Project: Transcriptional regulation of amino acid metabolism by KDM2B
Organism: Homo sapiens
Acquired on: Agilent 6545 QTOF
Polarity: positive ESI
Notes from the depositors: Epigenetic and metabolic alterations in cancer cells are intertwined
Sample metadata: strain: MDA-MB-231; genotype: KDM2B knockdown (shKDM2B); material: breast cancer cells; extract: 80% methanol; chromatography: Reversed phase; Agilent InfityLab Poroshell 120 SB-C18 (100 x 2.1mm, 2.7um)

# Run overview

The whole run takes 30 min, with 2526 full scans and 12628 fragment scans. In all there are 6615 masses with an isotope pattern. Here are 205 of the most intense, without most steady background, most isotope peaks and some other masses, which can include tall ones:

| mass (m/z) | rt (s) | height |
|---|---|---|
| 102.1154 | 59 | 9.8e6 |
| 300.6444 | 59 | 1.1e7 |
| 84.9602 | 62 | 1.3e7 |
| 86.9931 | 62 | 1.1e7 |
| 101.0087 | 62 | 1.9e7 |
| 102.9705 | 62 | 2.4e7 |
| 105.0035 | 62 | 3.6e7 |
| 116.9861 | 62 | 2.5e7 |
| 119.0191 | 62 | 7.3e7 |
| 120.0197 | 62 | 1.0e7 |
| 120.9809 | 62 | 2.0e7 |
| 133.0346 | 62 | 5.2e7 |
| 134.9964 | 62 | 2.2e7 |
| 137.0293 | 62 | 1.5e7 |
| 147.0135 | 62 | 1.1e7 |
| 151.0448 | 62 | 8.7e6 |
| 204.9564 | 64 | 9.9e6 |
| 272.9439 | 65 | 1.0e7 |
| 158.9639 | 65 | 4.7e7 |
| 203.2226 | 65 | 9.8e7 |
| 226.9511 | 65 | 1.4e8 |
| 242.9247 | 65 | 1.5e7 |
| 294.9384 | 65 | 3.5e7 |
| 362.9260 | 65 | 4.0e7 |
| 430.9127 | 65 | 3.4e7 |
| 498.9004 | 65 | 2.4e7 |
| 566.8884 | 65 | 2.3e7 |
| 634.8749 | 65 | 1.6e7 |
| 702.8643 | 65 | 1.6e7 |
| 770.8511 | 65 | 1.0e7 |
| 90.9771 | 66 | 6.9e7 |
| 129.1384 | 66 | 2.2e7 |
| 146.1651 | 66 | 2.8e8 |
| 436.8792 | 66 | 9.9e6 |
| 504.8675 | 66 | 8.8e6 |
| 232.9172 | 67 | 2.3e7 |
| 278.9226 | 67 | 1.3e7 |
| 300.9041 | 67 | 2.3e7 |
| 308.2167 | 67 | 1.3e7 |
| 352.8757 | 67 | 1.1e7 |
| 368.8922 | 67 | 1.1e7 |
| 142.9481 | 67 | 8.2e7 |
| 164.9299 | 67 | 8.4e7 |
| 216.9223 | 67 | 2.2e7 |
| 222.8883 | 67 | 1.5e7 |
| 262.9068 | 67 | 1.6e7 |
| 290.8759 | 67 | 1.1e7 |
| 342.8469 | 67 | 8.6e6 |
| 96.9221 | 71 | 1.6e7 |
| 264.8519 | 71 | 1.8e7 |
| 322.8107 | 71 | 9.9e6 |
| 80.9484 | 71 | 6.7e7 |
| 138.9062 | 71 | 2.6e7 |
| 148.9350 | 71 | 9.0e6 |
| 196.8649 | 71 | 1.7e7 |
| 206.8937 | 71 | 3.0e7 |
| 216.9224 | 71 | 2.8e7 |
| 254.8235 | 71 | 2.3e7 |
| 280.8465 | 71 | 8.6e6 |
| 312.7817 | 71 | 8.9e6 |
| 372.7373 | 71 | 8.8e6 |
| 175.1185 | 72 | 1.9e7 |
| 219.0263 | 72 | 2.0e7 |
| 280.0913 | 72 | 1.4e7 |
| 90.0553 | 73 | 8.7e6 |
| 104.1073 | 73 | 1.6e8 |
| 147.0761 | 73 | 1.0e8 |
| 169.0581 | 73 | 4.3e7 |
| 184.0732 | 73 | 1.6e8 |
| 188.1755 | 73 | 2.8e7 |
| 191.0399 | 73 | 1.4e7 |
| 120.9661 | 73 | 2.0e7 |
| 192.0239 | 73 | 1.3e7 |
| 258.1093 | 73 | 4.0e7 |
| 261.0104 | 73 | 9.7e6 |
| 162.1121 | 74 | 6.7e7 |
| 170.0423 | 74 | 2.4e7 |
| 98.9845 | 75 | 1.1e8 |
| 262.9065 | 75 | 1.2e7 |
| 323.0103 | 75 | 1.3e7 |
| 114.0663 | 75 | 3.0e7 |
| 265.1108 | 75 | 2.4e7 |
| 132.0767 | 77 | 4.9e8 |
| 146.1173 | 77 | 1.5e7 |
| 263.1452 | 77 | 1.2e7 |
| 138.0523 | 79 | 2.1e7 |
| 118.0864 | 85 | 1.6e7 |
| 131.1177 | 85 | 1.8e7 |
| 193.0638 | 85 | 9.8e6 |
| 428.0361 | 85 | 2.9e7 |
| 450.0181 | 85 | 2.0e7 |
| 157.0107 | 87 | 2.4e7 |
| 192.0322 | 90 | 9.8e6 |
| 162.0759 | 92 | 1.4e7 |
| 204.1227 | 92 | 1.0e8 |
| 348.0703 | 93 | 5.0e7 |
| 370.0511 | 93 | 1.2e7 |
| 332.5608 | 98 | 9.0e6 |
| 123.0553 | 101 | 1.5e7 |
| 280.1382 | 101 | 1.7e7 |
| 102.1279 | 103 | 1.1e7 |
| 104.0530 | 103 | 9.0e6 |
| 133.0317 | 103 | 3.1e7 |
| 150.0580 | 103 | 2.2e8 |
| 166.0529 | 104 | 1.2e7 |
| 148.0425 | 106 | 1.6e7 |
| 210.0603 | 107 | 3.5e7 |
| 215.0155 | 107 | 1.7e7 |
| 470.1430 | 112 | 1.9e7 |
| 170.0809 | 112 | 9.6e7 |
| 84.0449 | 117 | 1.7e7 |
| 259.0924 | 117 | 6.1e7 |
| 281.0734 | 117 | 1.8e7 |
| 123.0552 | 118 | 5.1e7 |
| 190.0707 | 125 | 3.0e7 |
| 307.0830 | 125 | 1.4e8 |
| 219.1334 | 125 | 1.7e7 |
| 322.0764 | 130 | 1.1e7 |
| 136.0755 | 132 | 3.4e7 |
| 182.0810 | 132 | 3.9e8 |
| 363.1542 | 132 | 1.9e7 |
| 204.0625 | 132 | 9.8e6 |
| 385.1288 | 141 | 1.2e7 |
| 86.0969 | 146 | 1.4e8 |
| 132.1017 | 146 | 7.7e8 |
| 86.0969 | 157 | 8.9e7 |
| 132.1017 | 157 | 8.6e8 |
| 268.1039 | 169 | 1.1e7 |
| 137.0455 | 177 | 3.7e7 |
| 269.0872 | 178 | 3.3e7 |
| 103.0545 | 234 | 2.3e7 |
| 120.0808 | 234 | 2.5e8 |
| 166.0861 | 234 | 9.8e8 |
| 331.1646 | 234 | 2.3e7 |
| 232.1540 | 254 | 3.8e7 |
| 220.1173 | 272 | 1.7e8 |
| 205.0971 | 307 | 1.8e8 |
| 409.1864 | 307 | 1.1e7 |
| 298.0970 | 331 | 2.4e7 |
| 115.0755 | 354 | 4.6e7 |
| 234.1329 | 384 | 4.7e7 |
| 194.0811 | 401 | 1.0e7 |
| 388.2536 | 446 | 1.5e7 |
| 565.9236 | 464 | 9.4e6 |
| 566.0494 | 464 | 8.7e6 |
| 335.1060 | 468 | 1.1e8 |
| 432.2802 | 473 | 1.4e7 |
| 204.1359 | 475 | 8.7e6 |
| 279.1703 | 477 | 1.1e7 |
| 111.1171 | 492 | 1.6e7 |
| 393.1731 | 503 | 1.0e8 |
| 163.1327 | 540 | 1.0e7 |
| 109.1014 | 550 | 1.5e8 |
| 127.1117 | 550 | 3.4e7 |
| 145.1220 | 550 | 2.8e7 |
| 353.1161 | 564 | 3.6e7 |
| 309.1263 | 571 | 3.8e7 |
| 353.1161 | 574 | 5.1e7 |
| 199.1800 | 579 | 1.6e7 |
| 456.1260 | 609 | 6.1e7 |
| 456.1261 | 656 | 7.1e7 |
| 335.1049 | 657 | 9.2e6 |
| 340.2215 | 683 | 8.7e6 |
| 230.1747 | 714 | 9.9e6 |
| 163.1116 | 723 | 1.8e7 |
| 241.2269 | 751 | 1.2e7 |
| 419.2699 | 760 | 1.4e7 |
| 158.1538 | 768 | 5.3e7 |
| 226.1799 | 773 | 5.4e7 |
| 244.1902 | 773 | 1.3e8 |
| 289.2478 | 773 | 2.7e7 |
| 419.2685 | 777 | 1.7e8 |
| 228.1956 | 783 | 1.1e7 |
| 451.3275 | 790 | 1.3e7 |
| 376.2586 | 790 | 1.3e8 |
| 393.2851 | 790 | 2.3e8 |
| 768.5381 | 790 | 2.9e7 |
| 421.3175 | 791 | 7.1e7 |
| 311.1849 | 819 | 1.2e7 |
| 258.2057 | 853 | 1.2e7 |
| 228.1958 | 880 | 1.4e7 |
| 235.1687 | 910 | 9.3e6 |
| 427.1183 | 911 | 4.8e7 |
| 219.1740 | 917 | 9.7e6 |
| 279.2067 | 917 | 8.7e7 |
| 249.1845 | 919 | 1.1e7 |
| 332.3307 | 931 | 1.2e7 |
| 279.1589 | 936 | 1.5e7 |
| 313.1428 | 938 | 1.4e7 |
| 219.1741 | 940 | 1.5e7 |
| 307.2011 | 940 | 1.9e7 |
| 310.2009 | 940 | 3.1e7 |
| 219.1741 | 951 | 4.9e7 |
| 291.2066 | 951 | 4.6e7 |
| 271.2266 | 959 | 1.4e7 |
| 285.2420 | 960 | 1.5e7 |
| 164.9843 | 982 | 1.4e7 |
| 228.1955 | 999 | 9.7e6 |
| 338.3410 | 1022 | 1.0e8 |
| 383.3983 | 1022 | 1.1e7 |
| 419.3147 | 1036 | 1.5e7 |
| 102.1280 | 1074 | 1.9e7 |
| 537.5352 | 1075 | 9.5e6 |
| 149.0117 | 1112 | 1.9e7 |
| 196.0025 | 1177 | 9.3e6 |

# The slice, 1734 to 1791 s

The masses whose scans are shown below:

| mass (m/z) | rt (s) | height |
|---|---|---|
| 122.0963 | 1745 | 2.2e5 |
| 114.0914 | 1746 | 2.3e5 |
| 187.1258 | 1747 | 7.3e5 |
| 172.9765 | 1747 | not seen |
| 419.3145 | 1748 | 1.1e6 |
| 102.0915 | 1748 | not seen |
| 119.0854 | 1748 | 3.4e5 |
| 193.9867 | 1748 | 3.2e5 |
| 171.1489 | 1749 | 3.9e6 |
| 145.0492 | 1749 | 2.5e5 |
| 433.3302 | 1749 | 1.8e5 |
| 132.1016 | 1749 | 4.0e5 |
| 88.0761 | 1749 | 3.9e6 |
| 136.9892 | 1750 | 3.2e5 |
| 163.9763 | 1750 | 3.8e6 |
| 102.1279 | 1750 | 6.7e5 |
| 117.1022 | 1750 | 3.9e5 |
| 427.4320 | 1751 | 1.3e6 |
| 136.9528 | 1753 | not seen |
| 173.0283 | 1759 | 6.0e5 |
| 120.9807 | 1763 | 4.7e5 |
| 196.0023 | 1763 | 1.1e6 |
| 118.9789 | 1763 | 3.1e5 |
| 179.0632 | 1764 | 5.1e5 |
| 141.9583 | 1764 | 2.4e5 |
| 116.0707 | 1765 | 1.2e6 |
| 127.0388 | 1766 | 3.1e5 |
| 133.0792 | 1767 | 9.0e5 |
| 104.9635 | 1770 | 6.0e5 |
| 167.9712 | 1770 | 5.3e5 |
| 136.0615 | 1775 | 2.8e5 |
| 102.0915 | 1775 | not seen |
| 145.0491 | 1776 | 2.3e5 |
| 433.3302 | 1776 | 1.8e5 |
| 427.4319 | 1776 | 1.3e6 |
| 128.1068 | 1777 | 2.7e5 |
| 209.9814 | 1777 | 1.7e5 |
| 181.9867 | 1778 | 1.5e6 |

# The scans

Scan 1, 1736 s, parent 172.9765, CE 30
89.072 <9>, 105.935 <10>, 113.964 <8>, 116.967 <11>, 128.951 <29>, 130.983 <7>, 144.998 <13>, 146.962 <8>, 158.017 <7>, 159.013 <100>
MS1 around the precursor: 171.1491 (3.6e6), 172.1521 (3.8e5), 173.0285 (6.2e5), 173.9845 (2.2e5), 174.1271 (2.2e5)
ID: Likely inorganic or metal-containing ion. (p = 0.80)

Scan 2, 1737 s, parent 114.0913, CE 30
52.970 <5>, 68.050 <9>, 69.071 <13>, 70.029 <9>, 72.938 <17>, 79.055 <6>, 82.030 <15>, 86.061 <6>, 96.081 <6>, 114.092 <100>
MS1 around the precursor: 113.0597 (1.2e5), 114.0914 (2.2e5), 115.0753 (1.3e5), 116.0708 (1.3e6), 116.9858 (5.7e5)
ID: The ion is C6H12NO+. (p = 1.00).
Annotated peaks: m/z 68.050 C4H6N+ (C2H6O lost); m/z 69.071 C5H9+ (CH3NO lost); m/z 70.029 C3H4NO+ (C3H8 lost); m/z 79.055 C6H7+ (H2O + NH3 lost); m/z 86.061 C4H8NO+ (C2H4 lost); m/z 96.081 C6H10N+ (H2O lost); m/z 114.092 C6H12NO+ precursor

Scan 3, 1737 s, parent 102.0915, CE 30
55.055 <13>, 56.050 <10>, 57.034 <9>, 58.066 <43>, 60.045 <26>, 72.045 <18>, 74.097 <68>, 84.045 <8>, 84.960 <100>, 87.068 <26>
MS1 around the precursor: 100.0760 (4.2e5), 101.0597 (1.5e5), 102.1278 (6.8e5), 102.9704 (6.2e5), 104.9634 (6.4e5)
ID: Tentative composition C5H12NO+. (p = 0.84).
Annotated peaks: m/z 55.055 C4H7+ (CH5NO lost); m/z 56.050 C3H6N+ (C2H6O lost); m/z 57.034 C3H5O+ (C2H7N lost); m/z 58.066 C3H8N+ (C2H4O lost); m/z 60.045 C2H6NO+ (C3H6 lost); m/z 72.045 C3H6NO+ (C2H6 lost); m/z 74.097 C4H12N+ (CO lost)

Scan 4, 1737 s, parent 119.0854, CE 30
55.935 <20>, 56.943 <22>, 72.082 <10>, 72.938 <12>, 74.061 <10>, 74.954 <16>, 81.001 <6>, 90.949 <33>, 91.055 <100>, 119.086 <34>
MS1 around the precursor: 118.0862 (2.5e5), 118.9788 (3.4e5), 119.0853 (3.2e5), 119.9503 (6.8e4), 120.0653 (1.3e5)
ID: The ion is C9H11+. May be an in-source fragment. The spectrum may be mixed.

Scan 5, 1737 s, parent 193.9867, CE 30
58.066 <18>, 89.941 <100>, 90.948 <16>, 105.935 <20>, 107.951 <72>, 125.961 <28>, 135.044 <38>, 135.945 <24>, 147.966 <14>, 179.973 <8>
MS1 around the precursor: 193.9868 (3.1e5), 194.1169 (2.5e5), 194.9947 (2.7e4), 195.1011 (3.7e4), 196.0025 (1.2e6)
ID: Likely inorganic or metal-containing ion. (p = 0.80)

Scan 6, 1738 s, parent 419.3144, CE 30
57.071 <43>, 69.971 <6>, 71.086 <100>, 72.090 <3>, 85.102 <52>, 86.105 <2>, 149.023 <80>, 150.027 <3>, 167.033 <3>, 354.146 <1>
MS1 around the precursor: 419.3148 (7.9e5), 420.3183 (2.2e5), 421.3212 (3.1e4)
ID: By mass alone: 85.102 C6H13+, 71.086 C5H11+. No confident formula. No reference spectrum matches.

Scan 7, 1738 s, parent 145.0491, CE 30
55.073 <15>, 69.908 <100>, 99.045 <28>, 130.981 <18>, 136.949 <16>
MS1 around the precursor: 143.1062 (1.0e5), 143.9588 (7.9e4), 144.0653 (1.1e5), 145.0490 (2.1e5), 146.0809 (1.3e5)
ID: The ion is C6H9O4+. May be an in-source fragment. Some main peaks are unassigned, so the spectrum may be mixed.

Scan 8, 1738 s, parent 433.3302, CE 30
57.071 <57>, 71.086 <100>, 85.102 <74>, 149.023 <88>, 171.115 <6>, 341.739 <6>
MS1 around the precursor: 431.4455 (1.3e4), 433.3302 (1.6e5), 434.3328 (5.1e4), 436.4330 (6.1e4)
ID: Likely formula C27H44O4 ([M+H]+, ion C27H45O4+). (p = 0.92). Class: Benzene and substituted derivatives.
Ranked candidates for C27H44O4 [M+H]+: CC(C)CCCCCCCOC(=O)c1ccccc1C(=O)OCCCCCCC(C)C 14%; 2-O-decyl 1-O-nonyl benzene-1,2-dicarboxylate, CCCCCCCCCCOC(=O)c1ccccc1C(=O)OCCCCCCCCC 9%; not listed 77%
Annotated peaks: m/z 57.071 C4H9+; m/z 71.086 C5H11+; m/z 85.102 C6H13+; m/z 149.023 C8H5O3+

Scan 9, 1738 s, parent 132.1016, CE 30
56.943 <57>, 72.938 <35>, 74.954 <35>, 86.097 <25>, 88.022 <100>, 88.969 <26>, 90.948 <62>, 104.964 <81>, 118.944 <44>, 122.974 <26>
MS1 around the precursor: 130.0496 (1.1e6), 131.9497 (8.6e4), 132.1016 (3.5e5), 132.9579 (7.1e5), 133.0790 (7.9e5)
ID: The ion is C6H14NO2+. Some main peaks are unassigned, so the spectrum may be mixed.

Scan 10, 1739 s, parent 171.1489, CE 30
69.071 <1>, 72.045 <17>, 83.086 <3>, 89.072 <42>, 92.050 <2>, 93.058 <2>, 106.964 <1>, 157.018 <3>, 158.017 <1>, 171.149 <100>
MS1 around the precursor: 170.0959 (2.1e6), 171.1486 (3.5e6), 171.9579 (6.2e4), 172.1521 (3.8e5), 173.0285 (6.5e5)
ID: Tentatively 3-Cyclohexyl-1,1-dimethylurea, CN(C)C(=O)NC1CCCCC1 (C9H18N2O, [M+H]+). (p = 0.65).
Ranked candidates for C9H18N2O [M+H]+: 3-Cyclohexyl-1,1-dimethylurea, CN(C)C(=O)NC1CCCCC1 65%; not listed 35%
Annotated peaks: m/z 72.045 C3H6NO+ (C6H13N lost); m/z 83.086 C6H11+ (C3H8N2O lost); m/z 89.072 C3H9N2O+ (C6H10 lost); m/z 92.050 C6H6N+; m/z 171.149 C9H19N2O+ precursor

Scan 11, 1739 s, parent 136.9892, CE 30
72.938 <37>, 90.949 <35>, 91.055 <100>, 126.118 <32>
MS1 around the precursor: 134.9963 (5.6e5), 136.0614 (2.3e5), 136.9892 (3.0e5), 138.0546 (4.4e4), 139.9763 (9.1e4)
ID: Likely inorganic or metal-containing ion. This scan alone may not settle the call. (p = 0.78)

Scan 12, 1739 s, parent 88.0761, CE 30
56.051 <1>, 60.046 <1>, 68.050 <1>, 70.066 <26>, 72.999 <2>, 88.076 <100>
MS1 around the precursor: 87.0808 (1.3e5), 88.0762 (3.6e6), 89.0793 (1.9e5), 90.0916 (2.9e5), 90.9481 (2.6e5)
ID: The ion is C4H10NO+. (p = 0.92).
Ranked candidates: Diethanolamine, OCCNCCO as [M+H-H2O]+ 28%; 1,2-dimethylaziridin-2-ol, CN1CC1(C)O as [M+H]+ 5%; 2-(1-Aziridinyl)ethanol, OCCN1CC1 as [M+H]+ 4%; not listed 63%
Annotated peaks: m/z 70.066 C4H8N+ (H2O lost); m/z 88.076 C4H10NO+ precursor

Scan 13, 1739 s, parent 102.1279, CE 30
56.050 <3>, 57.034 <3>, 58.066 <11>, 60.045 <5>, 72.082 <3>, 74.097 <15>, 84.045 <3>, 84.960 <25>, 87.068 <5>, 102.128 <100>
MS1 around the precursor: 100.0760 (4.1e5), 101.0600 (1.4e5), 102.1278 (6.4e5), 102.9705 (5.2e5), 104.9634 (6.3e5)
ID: Tentative composition C6H16N+.

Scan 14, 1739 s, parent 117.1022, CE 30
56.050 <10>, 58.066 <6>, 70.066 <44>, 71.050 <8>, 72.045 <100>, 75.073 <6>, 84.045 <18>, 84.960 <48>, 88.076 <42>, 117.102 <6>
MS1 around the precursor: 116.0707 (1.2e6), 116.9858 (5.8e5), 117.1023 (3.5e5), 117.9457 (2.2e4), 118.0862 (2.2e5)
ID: Likely formula C5H12N2O ([M+H]+, ion C5H13N2O+). (p = 0.90) The spectrum may be mixed.
Ranked candidates for C5H12N2O [M+H]+: Tetramethylurea, CN(C)C(=O)N(C)C 56%; not listed 44%
Annotated peaks: m/z 56.050 C3H6N+ (C2H7NO lost); m/z 58.066 C3H8N+ (C2H5NO lost); m/z 70.066 C4H8N+ (CH5NO lost); m/z 71.050 C4H7O+ (CH6N2 lost); m/z 72.045 C3H6NO+ (C2H7N lost); m/z 88.076 C4H10NO+ (CH3N lost); m/z 117.102 C5H13N2O+ precursor

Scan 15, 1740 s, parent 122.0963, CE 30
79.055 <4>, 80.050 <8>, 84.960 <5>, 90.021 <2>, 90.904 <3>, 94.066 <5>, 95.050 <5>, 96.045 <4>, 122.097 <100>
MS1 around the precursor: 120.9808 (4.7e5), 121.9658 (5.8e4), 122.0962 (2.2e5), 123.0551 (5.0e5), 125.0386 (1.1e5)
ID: The ion is C8H12N+.

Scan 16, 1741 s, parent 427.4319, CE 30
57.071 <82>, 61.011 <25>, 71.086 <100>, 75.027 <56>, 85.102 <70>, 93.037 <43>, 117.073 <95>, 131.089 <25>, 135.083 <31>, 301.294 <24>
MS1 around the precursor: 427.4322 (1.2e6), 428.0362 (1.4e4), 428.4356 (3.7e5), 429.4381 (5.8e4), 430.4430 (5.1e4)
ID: By mass alone: 85.102 C6H13+, 71.086 C5H11+. No confident formula. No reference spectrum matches.

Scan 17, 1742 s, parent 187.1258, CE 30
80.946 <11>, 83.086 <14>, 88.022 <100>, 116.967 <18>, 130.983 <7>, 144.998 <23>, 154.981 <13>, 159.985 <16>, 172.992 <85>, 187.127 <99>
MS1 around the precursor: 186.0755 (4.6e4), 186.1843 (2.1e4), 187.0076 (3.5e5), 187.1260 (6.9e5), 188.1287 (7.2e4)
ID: Likely formula C9H18N2S ([M+H]+, ion C9H19N2S+).

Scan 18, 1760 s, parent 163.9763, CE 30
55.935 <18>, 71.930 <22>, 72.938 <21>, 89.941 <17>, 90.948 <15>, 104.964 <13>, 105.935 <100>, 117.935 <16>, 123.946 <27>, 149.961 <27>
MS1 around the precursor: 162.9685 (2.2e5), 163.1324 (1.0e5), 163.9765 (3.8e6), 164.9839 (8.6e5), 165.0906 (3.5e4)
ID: Likely inorganic or metal-containing ion. (p = 0.80)

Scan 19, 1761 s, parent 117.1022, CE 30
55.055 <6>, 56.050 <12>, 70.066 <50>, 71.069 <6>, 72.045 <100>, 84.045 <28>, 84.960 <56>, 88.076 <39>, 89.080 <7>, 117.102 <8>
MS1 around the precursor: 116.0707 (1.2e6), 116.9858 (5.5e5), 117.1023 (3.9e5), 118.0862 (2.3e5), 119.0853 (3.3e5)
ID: Likely formula C5H12N2O ([M+H]+, ion C5H13N2O+). (p = 0.90) The spectrum may be mixed.
Ranked candidates for C5H12N2O [M+H]+: Tetramethylurea, CN(C)C(=O)N(C)C 56%; not listed 44%
Annotated peaks: m/z 55.055 C4H7+ (CH6N2O lost); m/z 56.050 C3H6N+ (C2H7NO lost); m/z 70.066 C4H8N+ (CH5NO lost); m/z 72.045 C3H6NO+ (C2H7N lost); m/z 88.076 C4H10NO+ (CH3N lost); m/z 117.102 C5H13N2O+ precursor

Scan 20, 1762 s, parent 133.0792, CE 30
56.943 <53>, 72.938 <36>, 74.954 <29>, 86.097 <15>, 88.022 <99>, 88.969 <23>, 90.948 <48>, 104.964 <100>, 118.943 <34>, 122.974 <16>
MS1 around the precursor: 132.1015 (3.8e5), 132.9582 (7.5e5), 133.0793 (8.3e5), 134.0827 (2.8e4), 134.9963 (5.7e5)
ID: Tentative composition C5H13N2S+. Some main peaks are unassigned, so the spectrum may be mixed.

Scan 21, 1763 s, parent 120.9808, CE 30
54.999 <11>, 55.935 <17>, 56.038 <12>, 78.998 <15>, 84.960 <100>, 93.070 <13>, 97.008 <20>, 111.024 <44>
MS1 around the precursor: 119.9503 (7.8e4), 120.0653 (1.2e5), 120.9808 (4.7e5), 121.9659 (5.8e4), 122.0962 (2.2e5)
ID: Reads as calcium adduct ion (CaC2H4NONa+). This scan alone may not settle the call. (p = 0.72)

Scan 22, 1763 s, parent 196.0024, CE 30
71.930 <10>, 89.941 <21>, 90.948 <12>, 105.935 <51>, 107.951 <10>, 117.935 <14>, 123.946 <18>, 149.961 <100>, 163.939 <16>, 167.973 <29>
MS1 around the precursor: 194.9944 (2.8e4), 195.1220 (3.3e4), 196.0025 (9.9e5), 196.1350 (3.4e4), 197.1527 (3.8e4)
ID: Likely inorganic or metal-containing ion. (p = 0.80)

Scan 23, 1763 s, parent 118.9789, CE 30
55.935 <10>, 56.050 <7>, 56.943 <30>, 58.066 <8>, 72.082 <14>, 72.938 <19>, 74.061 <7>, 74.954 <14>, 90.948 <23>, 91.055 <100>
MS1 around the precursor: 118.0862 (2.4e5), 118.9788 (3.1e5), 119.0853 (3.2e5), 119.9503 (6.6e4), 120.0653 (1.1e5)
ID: Likely inorganic or metal-containing ion. (p = 0.80) The spectrum may be mixed.

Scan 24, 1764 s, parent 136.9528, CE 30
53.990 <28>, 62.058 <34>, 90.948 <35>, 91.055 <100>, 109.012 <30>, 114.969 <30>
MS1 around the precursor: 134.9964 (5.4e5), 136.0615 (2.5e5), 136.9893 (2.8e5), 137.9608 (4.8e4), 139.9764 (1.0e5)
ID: Reads as iron adduct ion (FeCH5O4+). This scan alone may not settle the call. (p = 0.93)

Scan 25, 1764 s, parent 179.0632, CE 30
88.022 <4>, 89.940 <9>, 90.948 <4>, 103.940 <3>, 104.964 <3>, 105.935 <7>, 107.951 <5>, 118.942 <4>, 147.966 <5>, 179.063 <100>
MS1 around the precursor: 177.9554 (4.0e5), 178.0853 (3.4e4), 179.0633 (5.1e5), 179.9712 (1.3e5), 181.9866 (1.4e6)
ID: Likely inorganic or metal-containing ion. (p = 0.80)

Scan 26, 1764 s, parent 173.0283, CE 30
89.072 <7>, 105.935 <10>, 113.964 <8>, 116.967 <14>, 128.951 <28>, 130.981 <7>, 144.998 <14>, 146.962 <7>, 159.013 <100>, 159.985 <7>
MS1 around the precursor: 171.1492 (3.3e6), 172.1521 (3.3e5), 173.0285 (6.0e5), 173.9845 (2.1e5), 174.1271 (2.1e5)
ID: Likely inorganic or metal-containing ion. (p = 0.80)

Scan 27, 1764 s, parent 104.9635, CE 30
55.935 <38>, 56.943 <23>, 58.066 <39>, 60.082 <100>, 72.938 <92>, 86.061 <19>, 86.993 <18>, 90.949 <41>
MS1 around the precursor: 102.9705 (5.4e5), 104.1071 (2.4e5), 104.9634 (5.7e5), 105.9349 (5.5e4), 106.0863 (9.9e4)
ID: Reads as iron adduct ion (FeCH5O2+). (p = 0.97)

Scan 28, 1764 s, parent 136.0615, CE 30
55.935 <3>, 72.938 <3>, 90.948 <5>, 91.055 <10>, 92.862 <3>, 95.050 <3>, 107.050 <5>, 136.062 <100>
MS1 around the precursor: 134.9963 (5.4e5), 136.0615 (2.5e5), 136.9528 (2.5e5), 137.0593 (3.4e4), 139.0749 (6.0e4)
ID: The ion is C5H6N5+. May be an in-source fragment.

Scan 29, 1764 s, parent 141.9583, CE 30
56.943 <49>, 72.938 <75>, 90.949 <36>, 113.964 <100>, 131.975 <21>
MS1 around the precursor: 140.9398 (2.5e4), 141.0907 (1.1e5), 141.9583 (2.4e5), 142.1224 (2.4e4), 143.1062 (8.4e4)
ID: Likely inorganic or metal-containing ion. (p = 0.80)

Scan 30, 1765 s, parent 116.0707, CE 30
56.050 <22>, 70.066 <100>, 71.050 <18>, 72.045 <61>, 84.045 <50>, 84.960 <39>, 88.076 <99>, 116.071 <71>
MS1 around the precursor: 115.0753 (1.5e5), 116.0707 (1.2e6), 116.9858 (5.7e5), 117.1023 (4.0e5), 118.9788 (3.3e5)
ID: Likely formula C5H9NO2 ([M+H]+, ion C5H10NO2+). (p = 0.77).
Annotated peaks: m/z 56.050 C3H6N+ (C2H4O2 lost); m/z 70.066 C4H8N+ (CH2O2 lost); m/z 71.050 C4H7O+ (CH3NO lost); m/z 72.045 C3H6NO+ (C2H4O lost); m/z 84.045 C4H6NO+ (CH4O lost); m/z 88.076 C4H10NO+ (CO lost); m/z 116.071 C5H10NO2+ precursor

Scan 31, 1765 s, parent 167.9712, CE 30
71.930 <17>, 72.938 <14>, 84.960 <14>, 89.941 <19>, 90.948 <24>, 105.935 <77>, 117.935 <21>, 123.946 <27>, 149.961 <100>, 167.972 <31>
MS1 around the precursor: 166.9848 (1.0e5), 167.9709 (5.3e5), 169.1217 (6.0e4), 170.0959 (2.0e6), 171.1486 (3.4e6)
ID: Likely inorganic or metal-containing ion. (p = 0.80)

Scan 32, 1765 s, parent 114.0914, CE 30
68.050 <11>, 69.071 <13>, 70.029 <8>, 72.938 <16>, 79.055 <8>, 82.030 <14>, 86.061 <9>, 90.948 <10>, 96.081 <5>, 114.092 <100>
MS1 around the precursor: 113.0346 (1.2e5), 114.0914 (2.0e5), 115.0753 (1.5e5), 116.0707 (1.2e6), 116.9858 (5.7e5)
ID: The ion is C6H12NO+. (p = 1.00).
Annotated peaks: m/z 68.050 C4H6N+ (C2H6O lost); m/z 69.071 C5H9+ (CH3NO lost); m/z 70.029 C3H4NO+ (C3H8 lost); m/z 79.055 C6H7+ (H2O + NH3 lost); m/z 86.061 C4H8NO+ (C2H4 lost); m/z 96.081 C6H10N+ (H2O lost); m/z 114.092 C6H12NO+ precursor

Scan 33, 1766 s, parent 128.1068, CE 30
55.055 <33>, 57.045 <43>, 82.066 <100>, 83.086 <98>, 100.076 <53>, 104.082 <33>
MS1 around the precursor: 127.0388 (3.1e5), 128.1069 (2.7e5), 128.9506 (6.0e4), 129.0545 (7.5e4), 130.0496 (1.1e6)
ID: Likely formula C7H13NO ([M+H]+, ion C7H14NO+). (p = 0.87).
Ranked candidates for C7H13NO [M+H]+: N-Cyclohexylformamide, O=CNC1CCCCC1 25%; Cyclohexanecarboxamide, NC(=O)C1CCCCC1 4%; not listed 71%
Annotated peaks: m/z 55.055 C4H7+ (C3H7NO lost); m/z 82.066 C5H8N+ (C2H6O lost); m/z 83.086 C6H11+ (CH3NO lost); m/z 100.076 C5H10NO+ (C2H4 lost)

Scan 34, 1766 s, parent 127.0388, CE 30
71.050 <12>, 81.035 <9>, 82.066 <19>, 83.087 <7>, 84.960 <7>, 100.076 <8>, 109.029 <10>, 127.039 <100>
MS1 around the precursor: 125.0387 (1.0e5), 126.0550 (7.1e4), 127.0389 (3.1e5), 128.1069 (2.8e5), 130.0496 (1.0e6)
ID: Tentative composition C6H7O3+.

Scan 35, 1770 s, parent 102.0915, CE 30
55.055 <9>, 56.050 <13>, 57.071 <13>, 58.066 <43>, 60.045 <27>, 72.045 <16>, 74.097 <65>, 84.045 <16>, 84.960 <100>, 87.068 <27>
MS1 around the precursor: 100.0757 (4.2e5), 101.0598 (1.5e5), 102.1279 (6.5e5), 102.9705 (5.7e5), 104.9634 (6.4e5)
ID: Tentative composition C5H12NO+. (p = 0.84).
Annotated peaks: m/z 55.055 C4H7+ (CH5NO lost); m/z 56.050 C3H6N+ (C2H6O lost); m/z 57.071 C4H9+ (CH3NO lost); m/z 58.066 C3H8N+ (C2H4O lost); m/z 60.045 C2H6NO+ (C3H6 lost); m/z 72.045 C3H6NO+ (C2H6 lost); m/z 74.097 C4H12N+ (CO lost)

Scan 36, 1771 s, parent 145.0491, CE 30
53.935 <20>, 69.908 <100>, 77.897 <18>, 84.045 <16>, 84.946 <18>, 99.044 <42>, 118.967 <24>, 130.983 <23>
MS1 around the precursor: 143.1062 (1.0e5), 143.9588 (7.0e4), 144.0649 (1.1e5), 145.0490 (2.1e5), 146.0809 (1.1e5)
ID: The ion is C6H9O4+. May be an in-source fragment. Some main peaks are unassigned, so the spectrum may be mixed.

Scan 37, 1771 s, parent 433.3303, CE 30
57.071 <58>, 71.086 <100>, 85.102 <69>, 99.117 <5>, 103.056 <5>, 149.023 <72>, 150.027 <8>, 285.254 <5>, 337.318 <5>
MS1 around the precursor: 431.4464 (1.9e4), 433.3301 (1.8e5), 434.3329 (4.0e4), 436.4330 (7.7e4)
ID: Likely formula C27H44O4 ([M+H]+, ion C27H45O4+). (p = 0.92). Class: Benzene and substituted derivatives.
Ranked candidates for C27H44O4 [M+H]+: CC(C)CCCCCCCOC(=O)c1ccccc1C(=O)OCCCCCCC(C)C 14%; 2-O-decyl 1-O-nonyl benzene-1,2-dicarboxylate, CCCCCCCCCCOC(=O)c1ccccc1C(=O)OCCCCCCCCC 9%; not listed 77%
Annotated peaks: m/z 57.071 C4H9+; m/z 71.086 C5H11+; m/z 85.102 C6H13+; m/z 99.117 C7H15+; m/z 149.023 C8H5O3+

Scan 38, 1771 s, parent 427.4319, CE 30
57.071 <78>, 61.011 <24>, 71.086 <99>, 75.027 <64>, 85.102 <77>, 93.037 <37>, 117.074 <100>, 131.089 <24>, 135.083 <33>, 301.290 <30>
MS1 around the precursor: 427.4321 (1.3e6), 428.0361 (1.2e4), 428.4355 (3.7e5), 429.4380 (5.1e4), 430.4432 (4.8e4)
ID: By mass alone: 85.102 C6H13+, 71.086 C5H11+. No confident formula. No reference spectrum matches.

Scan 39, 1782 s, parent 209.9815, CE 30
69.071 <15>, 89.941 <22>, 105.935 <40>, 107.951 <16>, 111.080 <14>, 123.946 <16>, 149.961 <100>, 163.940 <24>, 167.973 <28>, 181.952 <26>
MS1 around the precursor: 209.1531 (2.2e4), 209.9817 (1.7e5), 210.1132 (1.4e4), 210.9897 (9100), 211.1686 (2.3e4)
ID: Likely inorganic or metal-containing ion. (p = 0.80)

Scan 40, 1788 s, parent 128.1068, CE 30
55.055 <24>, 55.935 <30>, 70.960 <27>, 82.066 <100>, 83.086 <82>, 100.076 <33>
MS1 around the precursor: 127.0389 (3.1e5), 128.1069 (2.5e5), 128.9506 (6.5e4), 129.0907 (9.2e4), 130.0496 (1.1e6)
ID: Likely formula C7H13NO ([M+H]+, ion C7H14NO+). (p = 0.88).
Ranked candidates for C7H13NO [M+H]+: N-Cyclohexylformamide, O=CNC1CCCCC1 26%; Cyclohexanecarboxamide, NC(=O)C1CCCCC1 4%; not listed 70%
Annotated peaks: m/z 55.055 C4H7+ (C3H7NO lost); m/z 82.066 C5H8N+ (C2H6O lost); m/z 83.086 C6H11+ (CH3NO lost); m/z 100.076 C5H10NO+ (C2H4 lost)

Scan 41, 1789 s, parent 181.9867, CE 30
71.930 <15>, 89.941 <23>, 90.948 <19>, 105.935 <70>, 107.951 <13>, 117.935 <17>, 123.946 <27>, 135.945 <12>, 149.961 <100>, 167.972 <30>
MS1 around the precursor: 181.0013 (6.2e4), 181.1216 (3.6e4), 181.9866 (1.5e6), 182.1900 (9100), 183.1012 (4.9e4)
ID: Likely inorganic or metal-containing ion. (p = 0.80)

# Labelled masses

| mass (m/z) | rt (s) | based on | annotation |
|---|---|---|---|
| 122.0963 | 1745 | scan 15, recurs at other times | probably C8H12N+ (perhaps background, or a peak's tail) |
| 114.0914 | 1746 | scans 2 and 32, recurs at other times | C6H12NO+ (perhaps background, or a peak's tail) |
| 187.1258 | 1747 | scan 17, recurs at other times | probably C9H18N2S [M+H]+ (perhaps background, or a peak's tail) |
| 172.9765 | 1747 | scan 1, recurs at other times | probably an inorganic or metal-containing ion (not in the survey scan, so doubtful) (perhaps background, or a peak's tail) |
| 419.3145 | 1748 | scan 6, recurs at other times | no label (perhaps background, or a peak's tail) |
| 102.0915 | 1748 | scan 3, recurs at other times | tentatively C5H12NO+ (not in the survey scan, so doubtful) (perhaps background, or a peak's tail) |
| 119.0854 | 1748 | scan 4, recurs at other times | probably C9H11+ (the spectrum may be mixed) (perhaps background, or a peak's tail) |
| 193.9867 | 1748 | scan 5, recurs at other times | probably an inorganic or metal-containing ion (perhaps background, or a peak's tail) |
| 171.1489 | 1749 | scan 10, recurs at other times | tentatively 3-Cyclohexyl-1,1-dimethylurea, C9H18N2O [M+H]+ (perhaps background, or a peak's tail) |
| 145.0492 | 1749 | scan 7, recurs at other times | probably C6H9O4+ (the spectrum may be mixed) (perhaps background, or a peak's tail) |
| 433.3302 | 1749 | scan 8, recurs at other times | probably C27H44O4 [M+H]+ (perhaps background, or a peak's tail) |
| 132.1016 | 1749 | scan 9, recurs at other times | probably C6H14NO2+ (the spectrum may be mixed) (perhaps background, or a peak's tail) |
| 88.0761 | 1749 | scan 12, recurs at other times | C4H10NO+ (perhaps background, or a peak's tail) |
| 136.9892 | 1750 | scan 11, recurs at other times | probably an inorganic or metal-containing ion (perhaps background, or a peak's tail) |
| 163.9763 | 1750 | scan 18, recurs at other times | probably an inorganic or metal-containing ion (perhaps background, or a peak's tail) |
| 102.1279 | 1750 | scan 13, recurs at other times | tentatively C6H16N+ (perhaps background, or a peak's tail) |
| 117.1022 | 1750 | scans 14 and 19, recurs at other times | probably C5H12N2O [M+H]+ (the spectrum may be mixed) (perhaps background, or a peak's tail) |
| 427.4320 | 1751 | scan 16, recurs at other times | no label (perhaps background, or a peak's tail) |
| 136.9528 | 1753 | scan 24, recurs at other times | probably an iron adduct ion (not in the survey scan, so doubtful) (perhaps background, or a peak's tail) |
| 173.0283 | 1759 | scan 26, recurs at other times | probably an inorganic or metal-containing ion (perhaps background, or a peak's tail) |
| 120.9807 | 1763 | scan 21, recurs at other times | probably a calcium adduct ion (perhaps background, or a peak's tail) |
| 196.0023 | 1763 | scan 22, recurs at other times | probably an inorganic or metal-containing ion (perhaps background, or a peak's tail) |
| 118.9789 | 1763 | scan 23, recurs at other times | probably an inorganic or metal-containing ion (perhaps background, or a peak's tail) |
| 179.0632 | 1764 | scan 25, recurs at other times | probably an inorganic or metal-containing ion (perhaps background, or a peak's tail) |
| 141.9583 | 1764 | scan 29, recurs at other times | probably an inorganic or metal-containing ion (perhaps background, or a peak's tail) |
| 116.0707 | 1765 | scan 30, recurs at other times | probably C5H9NO2 [M+H]+ (perhaps background, or a peak's tail) |
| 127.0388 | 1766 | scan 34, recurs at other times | tentatively C6H7O3+ (perhaps background, or a peak's tail) |
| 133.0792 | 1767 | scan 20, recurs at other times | tentatively C5H13N2S+ (the spectrum may be mixed) (perhaps background, or a peak's tail) |
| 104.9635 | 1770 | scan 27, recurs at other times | probably an iron adduct ion (perhaps background, or a peak's tail) |
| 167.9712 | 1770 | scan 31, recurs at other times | probably an inorganic or metal-containing ion (perhaps background, or a peak's tail) |
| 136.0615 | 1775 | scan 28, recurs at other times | probably C5H6N5+ (perhaps background, or a peak's tail) |
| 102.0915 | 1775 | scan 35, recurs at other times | tentatively C5H12NO+ (not in the survey scan, so doubtful) (perhaps background, or a peak's tail) |
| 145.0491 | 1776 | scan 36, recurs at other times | probably C6H9O4+ (the spectrum may be mixed) (perhaps background, or a peak's tail) |
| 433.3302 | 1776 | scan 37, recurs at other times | probably C27H44O4 [M+H]+ (perhaps background, or a peak's tail) |
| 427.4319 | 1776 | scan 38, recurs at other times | no label (perhaps background, or a peak's tail) |
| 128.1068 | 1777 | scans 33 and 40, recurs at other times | probably C7H13NO [M+H]+ (perhaps background, or a peak's tail) |
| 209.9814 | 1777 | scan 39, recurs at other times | probably an inorganic or metal-containing ion (perhaps background, or a peak's tail) |
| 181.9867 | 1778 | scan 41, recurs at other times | probably an inorganic or metal-containing ion (perhaps background, or a peak's tail) |